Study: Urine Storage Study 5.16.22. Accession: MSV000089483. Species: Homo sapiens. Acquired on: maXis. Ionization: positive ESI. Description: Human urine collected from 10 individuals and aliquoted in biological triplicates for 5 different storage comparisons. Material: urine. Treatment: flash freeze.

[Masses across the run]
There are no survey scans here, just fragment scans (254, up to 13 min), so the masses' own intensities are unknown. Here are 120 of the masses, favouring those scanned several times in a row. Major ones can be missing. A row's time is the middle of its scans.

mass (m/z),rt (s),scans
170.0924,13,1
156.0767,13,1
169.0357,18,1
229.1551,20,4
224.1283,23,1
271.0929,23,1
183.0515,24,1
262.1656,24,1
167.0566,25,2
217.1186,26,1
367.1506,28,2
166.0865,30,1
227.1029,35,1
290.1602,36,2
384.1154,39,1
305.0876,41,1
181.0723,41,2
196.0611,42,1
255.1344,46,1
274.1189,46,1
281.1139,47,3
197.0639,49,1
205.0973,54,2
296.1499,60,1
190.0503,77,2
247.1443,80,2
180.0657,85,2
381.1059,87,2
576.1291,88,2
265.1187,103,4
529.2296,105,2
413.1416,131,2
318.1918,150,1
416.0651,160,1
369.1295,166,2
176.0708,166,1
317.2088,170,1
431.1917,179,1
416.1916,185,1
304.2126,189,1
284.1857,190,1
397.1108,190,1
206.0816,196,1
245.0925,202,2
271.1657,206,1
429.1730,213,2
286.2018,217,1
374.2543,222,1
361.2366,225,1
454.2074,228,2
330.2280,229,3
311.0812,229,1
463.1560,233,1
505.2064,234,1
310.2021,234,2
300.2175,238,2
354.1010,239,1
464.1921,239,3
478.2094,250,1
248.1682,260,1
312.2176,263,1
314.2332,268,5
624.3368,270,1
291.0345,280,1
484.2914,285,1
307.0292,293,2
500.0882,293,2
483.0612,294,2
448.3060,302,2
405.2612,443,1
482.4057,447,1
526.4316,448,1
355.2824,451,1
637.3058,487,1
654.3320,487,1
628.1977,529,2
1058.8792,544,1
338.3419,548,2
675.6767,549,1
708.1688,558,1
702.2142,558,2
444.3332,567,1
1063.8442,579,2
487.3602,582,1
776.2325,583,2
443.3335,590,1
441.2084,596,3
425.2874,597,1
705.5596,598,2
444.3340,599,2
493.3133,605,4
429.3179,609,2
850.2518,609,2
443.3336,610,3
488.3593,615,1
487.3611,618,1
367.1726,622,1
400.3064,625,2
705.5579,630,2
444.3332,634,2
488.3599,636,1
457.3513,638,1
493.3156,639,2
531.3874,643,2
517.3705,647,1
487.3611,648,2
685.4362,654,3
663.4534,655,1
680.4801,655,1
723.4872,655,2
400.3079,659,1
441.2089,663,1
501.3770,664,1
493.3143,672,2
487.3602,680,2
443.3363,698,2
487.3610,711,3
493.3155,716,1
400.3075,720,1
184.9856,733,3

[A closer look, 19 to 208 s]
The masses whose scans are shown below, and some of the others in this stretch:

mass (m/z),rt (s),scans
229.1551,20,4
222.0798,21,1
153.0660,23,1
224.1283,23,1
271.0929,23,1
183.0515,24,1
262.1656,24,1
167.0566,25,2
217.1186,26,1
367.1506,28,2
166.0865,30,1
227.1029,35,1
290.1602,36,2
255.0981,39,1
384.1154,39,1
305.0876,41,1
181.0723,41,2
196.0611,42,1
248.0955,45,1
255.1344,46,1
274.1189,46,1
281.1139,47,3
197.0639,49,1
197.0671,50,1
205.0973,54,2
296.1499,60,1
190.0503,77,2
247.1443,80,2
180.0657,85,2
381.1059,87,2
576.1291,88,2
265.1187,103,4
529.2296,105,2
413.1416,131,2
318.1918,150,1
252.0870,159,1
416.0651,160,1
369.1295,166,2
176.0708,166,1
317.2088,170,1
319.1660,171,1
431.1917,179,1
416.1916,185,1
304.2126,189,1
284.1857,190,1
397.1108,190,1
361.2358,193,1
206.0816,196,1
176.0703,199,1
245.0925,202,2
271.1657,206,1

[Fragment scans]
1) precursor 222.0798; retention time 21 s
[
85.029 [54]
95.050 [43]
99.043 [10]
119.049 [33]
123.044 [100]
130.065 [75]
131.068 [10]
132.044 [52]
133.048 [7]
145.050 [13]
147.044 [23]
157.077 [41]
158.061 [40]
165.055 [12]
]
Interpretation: Best ion formula, uncertain: C8H16NO4S+. This spectrum alone may not be enough to confirm it.

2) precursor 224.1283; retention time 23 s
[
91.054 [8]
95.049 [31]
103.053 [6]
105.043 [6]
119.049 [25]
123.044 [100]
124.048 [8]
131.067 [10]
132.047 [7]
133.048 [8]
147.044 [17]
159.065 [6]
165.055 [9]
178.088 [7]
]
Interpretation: [M]+ of C12H18NO3, probably tyrosine betaine, C[N+](C)(C)C(Cc1ccc(O)cc1)C(=O)O.
Chance of each structure for C12H18NO3 [M]+:
71% tyrosine betaine, C[N+](C)(C)C(Cc1ccc(O)cc1)C(=O)O
29% not listed

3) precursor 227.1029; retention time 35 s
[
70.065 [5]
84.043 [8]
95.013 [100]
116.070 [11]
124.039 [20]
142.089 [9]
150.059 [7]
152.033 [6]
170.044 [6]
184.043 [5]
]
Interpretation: Likely formula C10H14N2O4 ([M+H]+, ion C10H15N2O4+). Class: Carboxylic acids and derivatives.
Chance of each structure for C10H14N2O4 [M+H]+:
18% N-[2-(3-hydroxypropylamino)-2-oxoethyl]furan-2-carboxamide, O=C(CNC(=O)c1ccco1)NCCCO
82% not listed

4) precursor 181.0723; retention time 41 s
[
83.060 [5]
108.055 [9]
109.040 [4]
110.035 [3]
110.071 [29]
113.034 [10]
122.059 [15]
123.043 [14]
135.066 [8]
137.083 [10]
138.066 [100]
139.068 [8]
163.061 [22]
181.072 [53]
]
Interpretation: Neutral formula C7H8N4O2 ([M+H]+); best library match Theobromine, SMILES n1cn(C)c2c(=O)[nH]c(=O)n(C)c12.

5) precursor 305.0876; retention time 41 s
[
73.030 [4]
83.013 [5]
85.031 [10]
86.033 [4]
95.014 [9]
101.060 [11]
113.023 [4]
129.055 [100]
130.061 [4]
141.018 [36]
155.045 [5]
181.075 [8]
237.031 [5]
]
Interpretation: Likely formula C12H16O9 ([M+H]+, ion C12H17O9+). Class: Organooxygen compounds.
Chance of each structure for C12H16O9 [M+H]+:
16% CC1=C(OC2OC(C(=O)O)C(O)C(O)C2O)C(=O)C(C)O1 (in silico)
84% not listed

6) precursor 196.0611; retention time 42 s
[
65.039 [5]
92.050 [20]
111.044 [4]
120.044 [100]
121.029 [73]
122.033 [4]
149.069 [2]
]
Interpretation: Likely formula C9H9NO4 ([M+H]+, ion C9H10NO4+). Class: Benzene and substituted derivatives.
Chance of each structure for C9H9NO4 [M+H]+:
9% Salicyluric acid, O=C(O)CNC(=O)c1ccccc1O
5% 4-Hydroxyhippuric acid, O=C(O)CNC(=O)c1ccc(O)cc1
4% m-Hydroxyhippuric acid, O=C(O)CNC(=O)c1cccc(O)c1
82% not listed

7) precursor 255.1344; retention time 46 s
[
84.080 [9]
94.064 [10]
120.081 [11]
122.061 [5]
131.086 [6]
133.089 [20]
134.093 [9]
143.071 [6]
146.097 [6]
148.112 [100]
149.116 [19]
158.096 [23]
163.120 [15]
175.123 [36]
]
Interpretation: Likely formula C12H18N2O4 ([M+H]+, ion C12H19N2O4+).

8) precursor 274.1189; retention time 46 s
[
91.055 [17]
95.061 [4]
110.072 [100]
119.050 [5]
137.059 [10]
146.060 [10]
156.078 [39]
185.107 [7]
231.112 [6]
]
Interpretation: Likely formula C14H15N3O3 ([M+H]+, ion C14H16N3O3+). Class: Carboxylic acids and derivatives.
Chance of each structure for C14H15N3O3 [M+H]+:
49% O=C(Cc1ccccc1)NC(Cc1cnc[nH]1)C(=O)O
51% not listed

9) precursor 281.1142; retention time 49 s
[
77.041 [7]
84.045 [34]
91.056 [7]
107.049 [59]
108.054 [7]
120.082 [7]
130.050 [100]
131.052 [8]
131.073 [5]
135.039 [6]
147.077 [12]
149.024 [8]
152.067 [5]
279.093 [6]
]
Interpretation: Likely formula C13H16N2O5 ([M+H]+, ion C13H17N2O5+). Class: Carboxylic acids and derivatives.
Chance of each structure for C13H16N2O5 [M+H]+:
21% NC(=O)CCC(NC(=O)Cc1ccc(O)cc1)C(=O)O (in silico)
8% 3-hydroxyphenylacetoylglutamine, NC(=O)CCC(NC(=O)Cc1cccc(O)c1)C(=O)O
71% not listed

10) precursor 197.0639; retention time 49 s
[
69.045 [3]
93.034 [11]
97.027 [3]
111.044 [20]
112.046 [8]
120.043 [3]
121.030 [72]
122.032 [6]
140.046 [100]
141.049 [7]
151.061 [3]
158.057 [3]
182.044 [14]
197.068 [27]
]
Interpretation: Low-mass fragments fit 111.044 C6H7O2+, 93.034 C6H5O+.

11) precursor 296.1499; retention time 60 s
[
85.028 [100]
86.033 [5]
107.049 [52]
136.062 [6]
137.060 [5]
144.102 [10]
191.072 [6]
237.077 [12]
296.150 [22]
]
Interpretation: Best ion formula, uncertain: C15H22NO5+. A better scan would help confirm this.

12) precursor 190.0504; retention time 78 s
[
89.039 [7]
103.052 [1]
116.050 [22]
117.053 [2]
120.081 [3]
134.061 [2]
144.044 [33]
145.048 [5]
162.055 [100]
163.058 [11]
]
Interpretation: [M+H]+ of Kynurenic acid (C10H7NO3); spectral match. O=C(O)c1cc(=O)c2ccccc2[nH]1 The spectrum does not separate it from 1-oxo-1,2-dihydroisoquinoline-3-carboxylic acid (O=C(O)c1cc2ccccc2c(=O)[nH]1). (Quinolines and derivatives)

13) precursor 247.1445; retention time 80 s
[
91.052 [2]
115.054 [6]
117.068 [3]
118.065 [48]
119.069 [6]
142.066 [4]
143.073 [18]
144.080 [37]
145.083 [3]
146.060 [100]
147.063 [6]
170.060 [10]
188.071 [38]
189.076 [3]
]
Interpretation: Composition C14H19N2O2+; not identified further. Class: Carboxylic acids and derivatives.

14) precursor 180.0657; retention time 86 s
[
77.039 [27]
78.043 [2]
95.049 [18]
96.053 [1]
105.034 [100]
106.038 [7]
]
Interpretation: Composition C9H10NO3+; not identified further. Class: Benzene and substituted derivatives.

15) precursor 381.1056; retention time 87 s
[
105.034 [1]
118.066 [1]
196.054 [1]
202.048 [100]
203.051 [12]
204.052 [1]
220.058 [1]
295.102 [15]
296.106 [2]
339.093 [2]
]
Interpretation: Composition C18H18N2NaO6+; not identified further. Class: Benzene and substituted derivatives.

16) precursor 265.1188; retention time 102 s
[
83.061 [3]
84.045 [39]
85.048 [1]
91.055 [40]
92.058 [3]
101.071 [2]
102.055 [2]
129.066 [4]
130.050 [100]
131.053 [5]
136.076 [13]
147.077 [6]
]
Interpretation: [M+H]+, C13H16N2O4, NC(=O)CCC(NC(=O)Cc1ccccc1)C(=O)O, Phenylacetylglutamine [level 2]

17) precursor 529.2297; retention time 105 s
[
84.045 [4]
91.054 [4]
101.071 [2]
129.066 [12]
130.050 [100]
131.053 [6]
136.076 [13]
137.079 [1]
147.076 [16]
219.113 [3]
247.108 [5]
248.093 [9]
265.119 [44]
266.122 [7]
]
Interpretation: Elutes with scan 16, and the two masses fit one molecule, C13H16N2O4, as [M+H]+ there and [2M+H]+ here. That would make the ion C26H33N4O8+.

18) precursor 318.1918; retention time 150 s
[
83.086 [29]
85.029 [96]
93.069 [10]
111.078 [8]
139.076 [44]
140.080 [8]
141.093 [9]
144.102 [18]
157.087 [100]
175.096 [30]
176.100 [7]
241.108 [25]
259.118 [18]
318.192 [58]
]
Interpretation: A weak lead: CAR 8:1;O2, C15H27NO6, [M+H]+.

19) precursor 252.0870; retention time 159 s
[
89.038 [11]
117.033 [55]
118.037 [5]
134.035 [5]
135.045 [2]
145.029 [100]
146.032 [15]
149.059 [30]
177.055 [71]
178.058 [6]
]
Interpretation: Composition C12H14NO5+; not identified further.

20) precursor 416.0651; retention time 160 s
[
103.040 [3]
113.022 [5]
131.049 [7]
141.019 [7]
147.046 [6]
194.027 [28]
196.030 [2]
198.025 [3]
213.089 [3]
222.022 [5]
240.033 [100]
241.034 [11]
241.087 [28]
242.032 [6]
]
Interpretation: Likely formula C16H17NO10S ([M+H]+, ion C16H18NO10S+).

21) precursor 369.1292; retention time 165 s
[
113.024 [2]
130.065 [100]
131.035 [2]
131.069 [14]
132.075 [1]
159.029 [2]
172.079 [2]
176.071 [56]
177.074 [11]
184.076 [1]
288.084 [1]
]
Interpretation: Likely formula C16H17NO8 ([M+NH4]+, ion C16H21N2O8+).
Chance of each structure for C16H17NO8 [M+NH4]+:
13% O=C(O)Cc1cn(C2OC(C(=O)O)C(O)C(O)C2O)c2ccccc12 (in silico)
5% Indolylacetylglucuronide, O=C(Cc1c[nH]c2ccccc12)OC1OC(C(=O)O)C(O)C(O)C1O
82% not listed

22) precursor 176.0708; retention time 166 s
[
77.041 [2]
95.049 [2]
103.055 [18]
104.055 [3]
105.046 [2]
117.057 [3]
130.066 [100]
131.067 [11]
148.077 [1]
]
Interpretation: Composition C10H10NO2+; not identified further. Class: Indoles and derivatives.

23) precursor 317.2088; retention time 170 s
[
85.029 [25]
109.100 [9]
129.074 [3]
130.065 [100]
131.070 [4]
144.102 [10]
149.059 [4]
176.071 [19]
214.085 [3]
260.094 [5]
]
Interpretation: Low-mass fragments fit 144.102 C7H14NO2+, 85.029 C4H5O2+.

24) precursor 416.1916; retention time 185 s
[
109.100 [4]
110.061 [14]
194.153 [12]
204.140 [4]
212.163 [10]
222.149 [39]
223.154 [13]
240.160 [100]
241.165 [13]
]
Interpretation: Best ion formula, uncertain: C19H30NO9+.

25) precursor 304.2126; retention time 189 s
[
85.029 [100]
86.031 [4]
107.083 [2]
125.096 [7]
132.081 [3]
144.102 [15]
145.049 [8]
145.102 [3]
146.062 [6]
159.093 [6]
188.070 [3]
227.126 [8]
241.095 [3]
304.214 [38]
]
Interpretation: Level 3: CAR 8:0;O | C15H29NO5 | [M+H]+.

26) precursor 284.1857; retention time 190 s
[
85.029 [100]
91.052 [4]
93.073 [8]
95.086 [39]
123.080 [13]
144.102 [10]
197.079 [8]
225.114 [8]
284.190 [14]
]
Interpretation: Composition C15H26NO4+; not identified further. Class: Fatty Acyls.

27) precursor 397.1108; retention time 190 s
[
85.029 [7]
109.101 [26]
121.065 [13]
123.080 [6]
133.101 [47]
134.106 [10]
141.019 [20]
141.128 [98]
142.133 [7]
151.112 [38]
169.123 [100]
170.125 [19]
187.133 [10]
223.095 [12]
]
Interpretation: Likely formula C16H22O10 ([M+Na]+, ion C16H22NaO10+). This ion alone may not settle the call.

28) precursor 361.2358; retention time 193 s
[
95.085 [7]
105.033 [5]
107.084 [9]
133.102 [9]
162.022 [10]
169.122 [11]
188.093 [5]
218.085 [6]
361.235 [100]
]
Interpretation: Best ion formula, uncertain: C20H34NaO4+. A better scan would help confirm this.

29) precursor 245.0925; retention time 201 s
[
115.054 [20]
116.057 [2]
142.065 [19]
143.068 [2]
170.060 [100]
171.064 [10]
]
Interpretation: Likely formula C13H12N2O3 ([M+H]+, ion C13H13N2O3+). Class: Carboxylic acids and derivatives.

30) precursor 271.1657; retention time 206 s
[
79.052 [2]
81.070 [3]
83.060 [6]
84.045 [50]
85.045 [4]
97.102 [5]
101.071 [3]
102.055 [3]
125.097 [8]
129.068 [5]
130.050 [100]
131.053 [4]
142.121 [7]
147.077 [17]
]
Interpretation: Likely formula C13H22N2O4 ([M+H]+, ion C13H23N2O4+). Class: Carboxylic acids and derivatives.

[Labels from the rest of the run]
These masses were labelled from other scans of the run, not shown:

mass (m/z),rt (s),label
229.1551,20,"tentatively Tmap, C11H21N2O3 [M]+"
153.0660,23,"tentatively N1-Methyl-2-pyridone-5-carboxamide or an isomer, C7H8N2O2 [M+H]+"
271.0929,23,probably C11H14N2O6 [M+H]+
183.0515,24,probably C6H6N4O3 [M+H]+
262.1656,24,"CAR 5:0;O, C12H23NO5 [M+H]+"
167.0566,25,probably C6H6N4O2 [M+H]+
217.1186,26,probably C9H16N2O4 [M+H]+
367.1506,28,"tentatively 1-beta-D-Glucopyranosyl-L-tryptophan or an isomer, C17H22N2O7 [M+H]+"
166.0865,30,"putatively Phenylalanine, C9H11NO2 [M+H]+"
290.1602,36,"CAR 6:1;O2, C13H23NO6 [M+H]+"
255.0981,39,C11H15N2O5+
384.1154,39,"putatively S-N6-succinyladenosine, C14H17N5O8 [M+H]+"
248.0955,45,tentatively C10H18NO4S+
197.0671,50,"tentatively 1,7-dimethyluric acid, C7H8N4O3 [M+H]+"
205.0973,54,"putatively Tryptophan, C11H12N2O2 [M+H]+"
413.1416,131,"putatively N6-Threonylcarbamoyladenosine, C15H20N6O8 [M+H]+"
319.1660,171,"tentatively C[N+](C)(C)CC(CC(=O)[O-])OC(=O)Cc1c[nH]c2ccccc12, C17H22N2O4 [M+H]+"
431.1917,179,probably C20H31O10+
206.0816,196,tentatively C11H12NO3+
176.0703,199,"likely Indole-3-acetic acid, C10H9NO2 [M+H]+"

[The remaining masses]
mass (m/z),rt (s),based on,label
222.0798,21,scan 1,tentatively C8H16NO4S+
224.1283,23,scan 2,"likely tyrosine betaine, C12H18NO3 [M]+"
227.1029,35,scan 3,probably C10H14N2O4 [M+H]+
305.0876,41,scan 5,probably C12H16O9 [M+H]+
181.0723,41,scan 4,"putatively Theobromine, C7H8N4O2 [M+H]+"
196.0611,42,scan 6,probably C9H9NO4 [M+H]+
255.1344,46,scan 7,probably C12H18N2O4 [M+H]+
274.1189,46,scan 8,probably C14H15N3O3 [M+H]+
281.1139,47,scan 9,probably C13H16N2O5 [M+H]+
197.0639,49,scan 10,unknown
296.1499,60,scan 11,tentatively C15H22NO5+
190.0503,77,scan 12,"putatively Kynurenic acid or an isomer, C10H7NO3 [M+H]+"
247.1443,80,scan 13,C14H19N2O2+
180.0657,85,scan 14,C9H10NO3+
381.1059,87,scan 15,C18H18N2NaO6+
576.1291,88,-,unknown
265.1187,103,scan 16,"putatively Phenylacetylglutamine, C13H16N2O4 [M+H]+"
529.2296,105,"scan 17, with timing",probably [2M+H]+ of the molecule that gives 265.1187 (putatively Phenylacetylglutamine)
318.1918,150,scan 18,"tentatively CAR 8:1;O2, C15H27NO6 [M+H]+"
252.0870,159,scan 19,C12H14NO5+
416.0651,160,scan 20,probably C16H17NO10S [M+H]+
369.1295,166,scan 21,probably C16H17NO8 [M+NH4]+
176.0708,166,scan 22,C10H10NO2+
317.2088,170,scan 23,unknown
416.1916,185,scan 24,tentatively C19H30NO9+
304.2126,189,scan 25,"CAR 8:0;O, C15H29NO5 [M+H]+"
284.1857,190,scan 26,C15H26NO4+
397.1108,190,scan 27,probably C16H22O10 [M+Na]+
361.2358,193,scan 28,tentatively C20H34NaO4+
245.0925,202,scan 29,probably C13H12N2O3 [M+H]+
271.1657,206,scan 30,probably C13H22N2O4 [M+H]+

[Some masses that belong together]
- At 103 s, 2 masses probably come from one molecule, putatively Phenylacetylglutamine (C13H16N2O4): 265.1187 [M+H]+ and 529.2296 [2M+H]+.